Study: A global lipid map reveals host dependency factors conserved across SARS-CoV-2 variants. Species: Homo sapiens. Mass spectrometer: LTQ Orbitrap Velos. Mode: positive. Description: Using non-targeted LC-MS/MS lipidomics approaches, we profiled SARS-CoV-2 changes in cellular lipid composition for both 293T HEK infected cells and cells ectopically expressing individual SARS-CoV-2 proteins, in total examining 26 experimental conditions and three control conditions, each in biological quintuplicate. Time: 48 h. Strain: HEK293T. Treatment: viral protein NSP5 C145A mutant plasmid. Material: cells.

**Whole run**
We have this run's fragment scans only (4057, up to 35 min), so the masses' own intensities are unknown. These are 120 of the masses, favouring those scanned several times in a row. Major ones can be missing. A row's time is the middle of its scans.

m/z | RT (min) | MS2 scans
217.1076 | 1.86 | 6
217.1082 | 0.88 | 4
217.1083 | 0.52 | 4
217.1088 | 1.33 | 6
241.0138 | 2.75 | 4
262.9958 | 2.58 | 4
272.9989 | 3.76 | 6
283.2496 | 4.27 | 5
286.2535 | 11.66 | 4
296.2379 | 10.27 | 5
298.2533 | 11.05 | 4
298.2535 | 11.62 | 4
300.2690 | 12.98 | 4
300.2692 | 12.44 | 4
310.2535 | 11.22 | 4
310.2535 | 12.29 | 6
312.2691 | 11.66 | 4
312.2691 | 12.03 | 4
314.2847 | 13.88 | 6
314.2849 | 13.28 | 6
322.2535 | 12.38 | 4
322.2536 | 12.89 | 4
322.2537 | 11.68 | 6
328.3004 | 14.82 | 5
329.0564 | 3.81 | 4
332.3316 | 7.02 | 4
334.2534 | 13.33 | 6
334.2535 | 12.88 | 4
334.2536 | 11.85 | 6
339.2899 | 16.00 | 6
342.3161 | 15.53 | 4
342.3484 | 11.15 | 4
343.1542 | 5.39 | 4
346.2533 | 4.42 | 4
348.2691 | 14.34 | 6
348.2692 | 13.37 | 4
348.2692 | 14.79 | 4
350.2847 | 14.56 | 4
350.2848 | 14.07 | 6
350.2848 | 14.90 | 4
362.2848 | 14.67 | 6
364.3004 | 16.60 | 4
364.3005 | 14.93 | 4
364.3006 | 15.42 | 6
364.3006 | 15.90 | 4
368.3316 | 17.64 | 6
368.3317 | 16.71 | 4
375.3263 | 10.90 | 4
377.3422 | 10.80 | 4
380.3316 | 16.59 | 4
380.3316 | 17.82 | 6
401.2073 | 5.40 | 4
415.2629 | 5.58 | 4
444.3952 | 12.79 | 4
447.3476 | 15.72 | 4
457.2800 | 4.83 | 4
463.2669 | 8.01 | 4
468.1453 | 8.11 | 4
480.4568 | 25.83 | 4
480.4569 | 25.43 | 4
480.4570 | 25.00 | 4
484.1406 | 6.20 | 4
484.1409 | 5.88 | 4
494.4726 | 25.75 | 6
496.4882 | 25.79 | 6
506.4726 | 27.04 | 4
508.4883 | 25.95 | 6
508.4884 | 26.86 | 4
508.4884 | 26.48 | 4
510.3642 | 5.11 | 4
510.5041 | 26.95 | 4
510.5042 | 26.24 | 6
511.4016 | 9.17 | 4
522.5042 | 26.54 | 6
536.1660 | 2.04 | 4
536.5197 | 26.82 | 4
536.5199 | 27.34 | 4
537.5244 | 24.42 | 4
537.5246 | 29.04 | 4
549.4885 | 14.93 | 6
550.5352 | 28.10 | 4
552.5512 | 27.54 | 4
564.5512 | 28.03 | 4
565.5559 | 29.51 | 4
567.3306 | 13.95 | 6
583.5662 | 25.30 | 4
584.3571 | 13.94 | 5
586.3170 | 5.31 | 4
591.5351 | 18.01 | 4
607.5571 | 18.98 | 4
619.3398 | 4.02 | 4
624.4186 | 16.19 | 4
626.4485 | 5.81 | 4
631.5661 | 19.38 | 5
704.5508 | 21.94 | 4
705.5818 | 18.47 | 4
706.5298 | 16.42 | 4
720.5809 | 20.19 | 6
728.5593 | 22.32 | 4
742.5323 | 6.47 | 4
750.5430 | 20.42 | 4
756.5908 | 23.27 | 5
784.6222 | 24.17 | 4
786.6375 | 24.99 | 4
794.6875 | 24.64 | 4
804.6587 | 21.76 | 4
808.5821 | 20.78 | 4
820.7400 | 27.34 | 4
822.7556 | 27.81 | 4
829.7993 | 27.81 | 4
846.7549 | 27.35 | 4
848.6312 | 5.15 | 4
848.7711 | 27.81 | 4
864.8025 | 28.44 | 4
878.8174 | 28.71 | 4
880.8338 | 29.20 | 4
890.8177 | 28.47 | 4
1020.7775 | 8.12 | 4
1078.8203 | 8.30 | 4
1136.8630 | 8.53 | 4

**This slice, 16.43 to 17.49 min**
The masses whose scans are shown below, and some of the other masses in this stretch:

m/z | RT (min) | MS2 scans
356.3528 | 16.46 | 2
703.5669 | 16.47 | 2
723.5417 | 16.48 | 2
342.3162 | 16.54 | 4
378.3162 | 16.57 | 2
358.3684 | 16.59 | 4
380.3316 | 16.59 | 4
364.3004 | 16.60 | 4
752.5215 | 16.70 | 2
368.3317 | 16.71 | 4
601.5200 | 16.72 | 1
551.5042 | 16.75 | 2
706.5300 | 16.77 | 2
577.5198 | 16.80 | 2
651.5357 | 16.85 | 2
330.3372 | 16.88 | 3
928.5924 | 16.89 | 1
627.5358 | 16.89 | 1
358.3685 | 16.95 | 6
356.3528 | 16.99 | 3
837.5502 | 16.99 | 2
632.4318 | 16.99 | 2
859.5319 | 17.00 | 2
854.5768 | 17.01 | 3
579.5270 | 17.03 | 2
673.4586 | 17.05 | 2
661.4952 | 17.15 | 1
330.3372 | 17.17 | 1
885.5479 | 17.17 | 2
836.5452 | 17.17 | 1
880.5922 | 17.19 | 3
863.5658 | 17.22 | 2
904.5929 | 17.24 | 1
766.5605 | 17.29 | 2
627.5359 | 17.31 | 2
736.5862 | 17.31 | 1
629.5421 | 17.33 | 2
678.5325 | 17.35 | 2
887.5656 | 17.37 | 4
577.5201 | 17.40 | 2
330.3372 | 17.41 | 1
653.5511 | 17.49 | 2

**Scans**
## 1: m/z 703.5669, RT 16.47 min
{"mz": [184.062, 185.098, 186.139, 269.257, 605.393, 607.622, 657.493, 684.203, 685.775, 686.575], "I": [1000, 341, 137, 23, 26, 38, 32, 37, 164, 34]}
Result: Ion formula probably C47H75O4+. This scan alone may not settle the call. Some main peaks are unassigned, so the spectrum may be mixed.

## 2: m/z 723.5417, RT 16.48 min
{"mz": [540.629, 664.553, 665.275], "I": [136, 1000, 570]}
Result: Composition C39H77N2NaO6P+; not identified further. This scan alone may not settle the call.

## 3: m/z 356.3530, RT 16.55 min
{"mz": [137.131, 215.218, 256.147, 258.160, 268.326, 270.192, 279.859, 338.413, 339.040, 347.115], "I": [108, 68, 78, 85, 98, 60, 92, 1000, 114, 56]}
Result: Ion formula probably C22H46NO2+. Some main peaks are unassigned, so the spectrum may be mixed.

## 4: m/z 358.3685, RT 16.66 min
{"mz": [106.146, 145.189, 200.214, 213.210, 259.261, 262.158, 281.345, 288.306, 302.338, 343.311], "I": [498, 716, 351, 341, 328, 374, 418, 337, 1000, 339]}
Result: Ion formula probably C22H48NO2+.

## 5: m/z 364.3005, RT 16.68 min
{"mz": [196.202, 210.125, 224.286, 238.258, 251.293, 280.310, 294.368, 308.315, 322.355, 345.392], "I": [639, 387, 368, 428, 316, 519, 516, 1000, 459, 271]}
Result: Composition C26H38N+; not identified further. Possibly formed in the source. Some main peaks are unassigned, so the spectrum may be mixed.

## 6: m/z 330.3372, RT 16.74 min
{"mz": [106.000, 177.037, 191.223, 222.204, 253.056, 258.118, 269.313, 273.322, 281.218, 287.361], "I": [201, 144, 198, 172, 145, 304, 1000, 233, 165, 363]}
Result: Ion formula probably C20H44NO2+. Some main peaks are unassigned, so the spectrum may be mixed.

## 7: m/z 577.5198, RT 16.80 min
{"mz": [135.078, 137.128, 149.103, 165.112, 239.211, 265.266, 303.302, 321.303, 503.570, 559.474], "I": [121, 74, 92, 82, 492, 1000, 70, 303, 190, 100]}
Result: Composition C37H69O4+; not identified further. This scan alone may not settle the call. Some main peaks are unassigned, so the spectrum may be mixed.

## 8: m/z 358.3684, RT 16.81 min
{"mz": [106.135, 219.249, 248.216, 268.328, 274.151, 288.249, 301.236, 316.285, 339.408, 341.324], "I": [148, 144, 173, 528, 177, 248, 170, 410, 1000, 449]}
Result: Ion formula probably C22H48NO2+.

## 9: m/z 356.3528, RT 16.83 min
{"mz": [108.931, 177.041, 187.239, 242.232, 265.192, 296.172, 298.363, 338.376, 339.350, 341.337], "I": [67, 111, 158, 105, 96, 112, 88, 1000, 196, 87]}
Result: Composition C22H46NO2+; not identified further. Some main peaks are unassigned, so the spectrum may be mixed.

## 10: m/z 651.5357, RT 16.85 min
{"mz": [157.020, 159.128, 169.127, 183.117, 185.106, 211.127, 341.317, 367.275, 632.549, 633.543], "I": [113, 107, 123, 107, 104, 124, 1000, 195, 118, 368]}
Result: Ion formula probably C43H71O4+. This scan alone may not settle the call. Some main peaks are unassigned, so the spectrum may be mixed.

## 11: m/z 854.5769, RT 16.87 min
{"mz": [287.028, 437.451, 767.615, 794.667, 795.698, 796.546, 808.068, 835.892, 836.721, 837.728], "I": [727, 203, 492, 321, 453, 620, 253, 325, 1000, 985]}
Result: Ion formula probably C43H85NO13P+. This scan alone may not settle the call.

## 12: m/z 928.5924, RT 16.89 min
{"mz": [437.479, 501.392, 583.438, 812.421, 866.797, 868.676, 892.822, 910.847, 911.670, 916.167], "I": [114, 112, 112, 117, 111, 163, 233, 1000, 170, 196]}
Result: Ion formula probably C49H87NO13P+.

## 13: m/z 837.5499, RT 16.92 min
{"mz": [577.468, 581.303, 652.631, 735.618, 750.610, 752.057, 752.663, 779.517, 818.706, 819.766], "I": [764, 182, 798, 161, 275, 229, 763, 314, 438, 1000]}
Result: Ion formula probably C43H82O13P+. Another ion of the same compound would help confirm this. Some main peaks are unassigned, so the spectrum may be mixed.

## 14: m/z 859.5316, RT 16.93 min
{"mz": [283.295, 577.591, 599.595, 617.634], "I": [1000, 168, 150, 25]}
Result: Ion formula probably C43H81NaO13P+. This scan alone may not settle the call. Some main peaks are unassigned, so the spectrum may be mixed.

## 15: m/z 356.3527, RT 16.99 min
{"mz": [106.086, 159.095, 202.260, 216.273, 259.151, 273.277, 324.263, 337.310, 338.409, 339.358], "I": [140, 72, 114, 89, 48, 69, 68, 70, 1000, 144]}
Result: Ion formula probably C22H46NO2+. Some main peaks are unassigned, so the spectrum may be mixed.

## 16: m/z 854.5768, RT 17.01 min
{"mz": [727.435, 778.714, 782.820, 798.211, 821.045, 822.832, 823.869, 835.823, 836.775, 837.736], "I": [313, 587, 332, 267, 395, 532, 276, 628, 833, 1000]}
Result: Ion formula probably C43H85NO13P+. This scan alone may not settle the call. Some main peaks are unassigned, so the spectrum may be mixed.

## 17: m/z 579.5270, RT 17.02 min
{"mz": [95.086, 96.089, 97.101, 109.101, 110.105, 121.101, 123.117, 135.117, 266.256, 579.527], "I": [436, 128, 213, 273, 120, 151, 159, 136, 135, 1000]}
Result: By mass alone: 135.117 C10H15+, 123.117 C9H15+, 121.101 C9H13+, 109.101 C8H13+, 97.101 C7H13+, 95.086 C7H11+.

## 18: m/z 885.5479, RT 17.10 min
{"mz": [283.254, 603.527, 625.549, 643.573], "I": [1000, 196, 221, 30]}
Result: C45H83NaO13P+; most likely C45H83O13P as [M+Na]+. No structure assigned. This scan alone may not settle the call. Estimated probability 0.73.

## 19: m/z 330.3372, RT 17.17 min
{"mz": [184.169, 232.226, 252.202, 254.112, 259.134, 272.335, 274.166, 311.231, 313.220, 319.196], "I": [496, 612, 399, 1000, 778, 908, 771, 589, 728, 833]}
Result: Ion formula probably C20H44NO2+. Some main peaks are unassigned, so the spectrum may be mixed.

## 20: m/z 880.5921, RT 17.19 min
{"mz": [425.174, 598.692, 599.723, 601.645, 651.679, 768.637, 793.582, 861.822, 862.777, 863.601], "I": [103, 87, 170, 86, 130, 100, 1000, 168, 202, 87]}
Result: Comes out with scan 18, and together they fit one molecule, C45H83O13P, as [M+Na]+ there and [M+NH4]+ here. That would make the ion C45H87NO13P+.

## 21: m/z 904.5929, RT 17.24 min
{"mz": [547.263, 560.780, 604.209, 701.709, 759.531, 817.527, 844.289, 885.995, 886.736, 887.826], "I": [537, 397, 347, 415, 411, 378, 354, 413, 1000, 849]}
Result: Ion formula probably C47H87NO13P+. This scan alone may not settle the call.

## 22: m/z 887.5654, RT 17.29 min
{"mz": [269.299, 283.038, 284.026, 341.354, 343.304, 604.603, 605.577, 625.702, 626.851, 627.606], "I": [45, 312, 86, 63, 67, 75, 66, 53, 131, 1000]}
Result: Likely the lipid PI 38:4 (C47H83O13P, [M+H]+). This scan alone may not settle the call. Estimated probability 0.74.
Assigned peaks:
283.038 C12H12O6P+
627.606 C43H79O2+

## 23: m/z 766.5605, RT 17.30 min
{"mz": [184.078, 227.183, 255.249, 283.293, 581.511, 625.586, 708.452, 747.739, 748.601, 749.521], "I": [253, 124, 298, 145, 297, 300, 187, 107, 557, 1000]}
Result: Ion formula probably C40H81NO10P+.

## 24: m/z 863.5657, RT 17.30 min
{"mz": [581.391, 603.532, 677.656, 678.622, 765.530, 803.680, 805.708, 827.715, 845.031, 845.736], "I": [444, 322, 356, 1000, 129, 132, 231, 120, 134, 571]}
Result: Elutes with scan 18, and the two masses fit one molecule, C45H83O13P, as [M+Na]+ there and [M+H]+ here. So this ion is probably C45H84O13P+.

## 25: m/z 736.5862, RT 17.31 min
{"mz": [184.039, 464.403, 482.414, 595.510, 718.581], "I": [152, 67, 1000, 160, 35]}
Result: Candidate ion formulas, none certain: C47H78NO5+, score 0.16.

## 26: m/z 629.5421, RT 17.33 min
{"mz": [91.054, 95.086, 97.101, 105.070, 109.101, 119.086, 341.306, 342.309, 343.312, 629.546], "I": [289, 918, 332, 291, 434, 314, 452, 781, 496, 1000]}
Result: By mass alone: 119.086 C9H11+, 109.101 C8H13+, 105.070 C8H9+, 97.101 C7H13+, 95.086 C7H11+, 91.054 C7H7+.

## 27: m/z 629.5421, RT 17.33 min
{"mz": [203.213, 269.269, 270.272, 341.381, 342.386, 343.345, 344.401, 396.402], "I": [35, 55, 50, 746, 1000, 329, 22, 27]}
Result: Ion formula probably C41H71O4+. What was isolated is the M+2 isotope of that ion.

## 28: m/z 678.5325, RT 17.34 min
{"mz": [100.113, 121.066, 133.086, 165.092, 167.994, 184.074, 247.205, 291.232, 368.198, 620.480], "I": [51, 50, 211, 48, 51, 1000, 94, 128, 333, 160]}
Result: By mass alone: 133.086 C6H13O3+, 121.066 C8H9O+, 100.113 C6H14N+.

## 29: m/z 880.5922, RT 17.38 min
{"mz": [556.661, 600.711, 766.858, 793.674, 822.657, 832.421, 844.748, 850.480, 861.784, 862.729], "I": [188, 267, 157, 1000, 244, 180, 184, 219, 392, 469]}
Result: This mass peaks at the same time as that of scan 18, and together they fit one molecule, C45H83O13P, as [M+Na]+ there and [M+NH4]+ here. So this ion is probably C45H87NO13P+.

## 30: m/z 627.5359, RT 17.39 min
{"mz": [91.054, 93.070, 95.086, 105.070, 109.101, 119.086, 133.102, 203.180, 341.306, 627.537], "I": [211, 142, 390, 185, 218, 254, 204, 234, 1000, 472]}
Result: Ion formula probably C41H71O4+.
Assigned peaks:
91.054 C7H7+
93.070 C7H9+
95.086 C7H11+
105.070 C8H9+
109.101 C8H13+
119.086 C9H11+
133.102 C10H13+
203.180 C15H23+
341.306 C21H41O3+
627.537 precursor

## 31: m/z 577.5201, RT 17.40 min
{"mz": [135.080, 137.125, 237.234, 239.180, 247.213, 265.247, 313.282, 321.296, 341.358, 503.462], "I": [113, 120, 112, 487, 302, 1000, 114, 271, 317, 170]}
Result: Ion formula probably C37H69O4+. This scan alone may not settle the call. Some main peaks are unassigned, so the spectrum may be mixed.

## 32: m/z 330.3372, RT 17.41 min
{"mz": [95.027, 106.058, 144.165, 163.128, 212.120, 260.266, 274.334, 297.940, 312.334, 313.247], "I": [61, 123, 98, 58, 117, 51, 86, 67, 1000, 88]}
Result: Ion formula probably C20H44NO2+. Some main peaks are unassigned, so the spectrum may be mixed.

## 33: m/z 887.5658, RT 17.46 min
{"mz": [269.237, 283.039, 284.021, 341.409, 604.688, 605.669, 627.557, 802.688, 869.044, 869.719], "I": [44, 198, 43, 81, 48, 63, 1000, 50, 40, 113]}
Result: Likely the lipid PI 38:4 (C47H83O13P, [M+H]+). This scan alone may not settle the call. Estimated probability 0.72.
Assigned peaks:
627.557 C38H75O6+

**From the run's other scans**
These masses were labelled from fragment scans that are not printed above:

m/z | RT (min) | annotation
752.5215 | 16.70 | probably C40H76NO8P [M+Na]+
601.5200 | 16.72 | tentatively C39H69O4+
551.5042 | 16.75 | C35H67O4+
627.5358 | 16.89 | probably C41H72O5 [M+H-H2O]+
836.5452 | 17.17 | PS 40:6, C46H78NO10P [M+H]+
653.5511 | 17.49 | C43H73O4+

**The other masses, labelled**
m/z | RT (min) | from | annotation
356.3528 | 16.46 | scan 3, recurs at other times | tentatively C22H46NO2+ (the spectrum may be mixed) (perhaps background, or a peak's tail)
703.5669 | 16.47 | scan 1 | tentatively C47H75O4+ (the spectrum may be mixed)
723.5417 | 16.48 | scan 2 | probably C39H77N2NaO6P+
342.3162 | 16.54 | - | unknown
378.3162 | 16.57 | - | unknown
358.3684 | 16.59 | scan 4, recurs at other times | tentatively C22H48NO2+ (perhaps background, or a peak's tail)
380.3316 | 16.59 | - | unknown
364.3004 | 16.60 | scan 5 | probably C26H38N+ (the spectrum may be mixed)
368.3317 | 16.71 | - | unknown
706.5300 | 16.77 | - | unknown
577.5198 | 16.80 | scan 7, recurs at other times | probably C37H69O4+ (the spectrum may be mixed) (perhaps background, or a peak's tail)
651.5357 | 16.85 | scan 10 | tentatively C43H71O4+ (the spectrum may be mixed)
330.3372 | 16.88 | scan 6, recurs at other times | tentatively C20H44NO2+ (the spectrum may be mixed) (perhaps background, or a peak's tail)
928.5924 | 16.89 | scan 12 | tentatively C49H87NO13P+
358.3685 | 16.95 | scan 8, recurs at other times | tentatively C22H48NO2+ (perhaps background, or a peak's tail)
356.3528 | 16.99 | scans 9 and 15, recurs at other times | probably C22H46NO2+ (the spectrum may be mixed) (perhaps background, or a peak's tail)
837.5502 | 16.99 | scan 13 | tentatively C43H82O13P+ (the spectrum may be mixed)
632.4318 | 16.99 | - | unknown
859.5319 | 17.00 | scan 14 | tentatively C43H81NaO13P+ (the spectrum may be mixed)
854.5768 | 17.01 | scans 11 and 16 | tentatively C43H85NO13P+
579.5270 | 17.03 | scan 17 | unknown
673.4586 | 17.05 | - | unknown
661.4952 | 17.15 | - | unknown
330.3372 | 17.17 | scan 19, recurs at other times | tentatively C20H44NO2+ (the spectrum may be mixed) (perhaps background, or a peak's tail)
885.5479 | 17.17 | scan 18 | probably C45H83O13P [M+Na]+
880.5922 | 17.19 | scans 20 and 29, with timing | probably [M+NH4]+ of the molecule that gives 885.5479 (C45H83O13P)
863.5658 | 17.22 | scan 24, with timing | probably [M+H]+ of the molecule that gives 885.5479 (C45H83O13P)
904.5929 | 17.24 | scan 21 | tentatively C47H87NO13P+
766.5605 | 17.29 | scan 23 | tentatively C40H81NO10P+
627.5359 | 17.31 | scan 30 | tentatively C41H71O4+
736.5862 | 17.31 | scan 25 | unknown
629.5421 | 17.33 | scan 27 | perhaps an isotope peak of C41H71O4+
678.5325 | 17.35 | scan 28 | unknown
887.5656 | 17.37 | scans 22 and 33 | likely PI 38:4, C47H83O13P [M+H]+
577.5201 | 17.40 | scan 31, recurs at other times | tentatively C37H69O4+ (the spectrum may be mixed) (perhaps background, or a peak's tail)
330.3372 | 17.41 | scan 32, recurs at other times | tentatively C20H44NO2+ (the spectrum may be mixed) (perhaps background, or a peak's tail)

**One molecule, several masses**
- At 17.17 min, 3 masses probably come from one molecule, C45H83O13P: 885.5479 [M+Na]+, 863.5658 [M+H]+ and 880.5922 [M+NH4]+.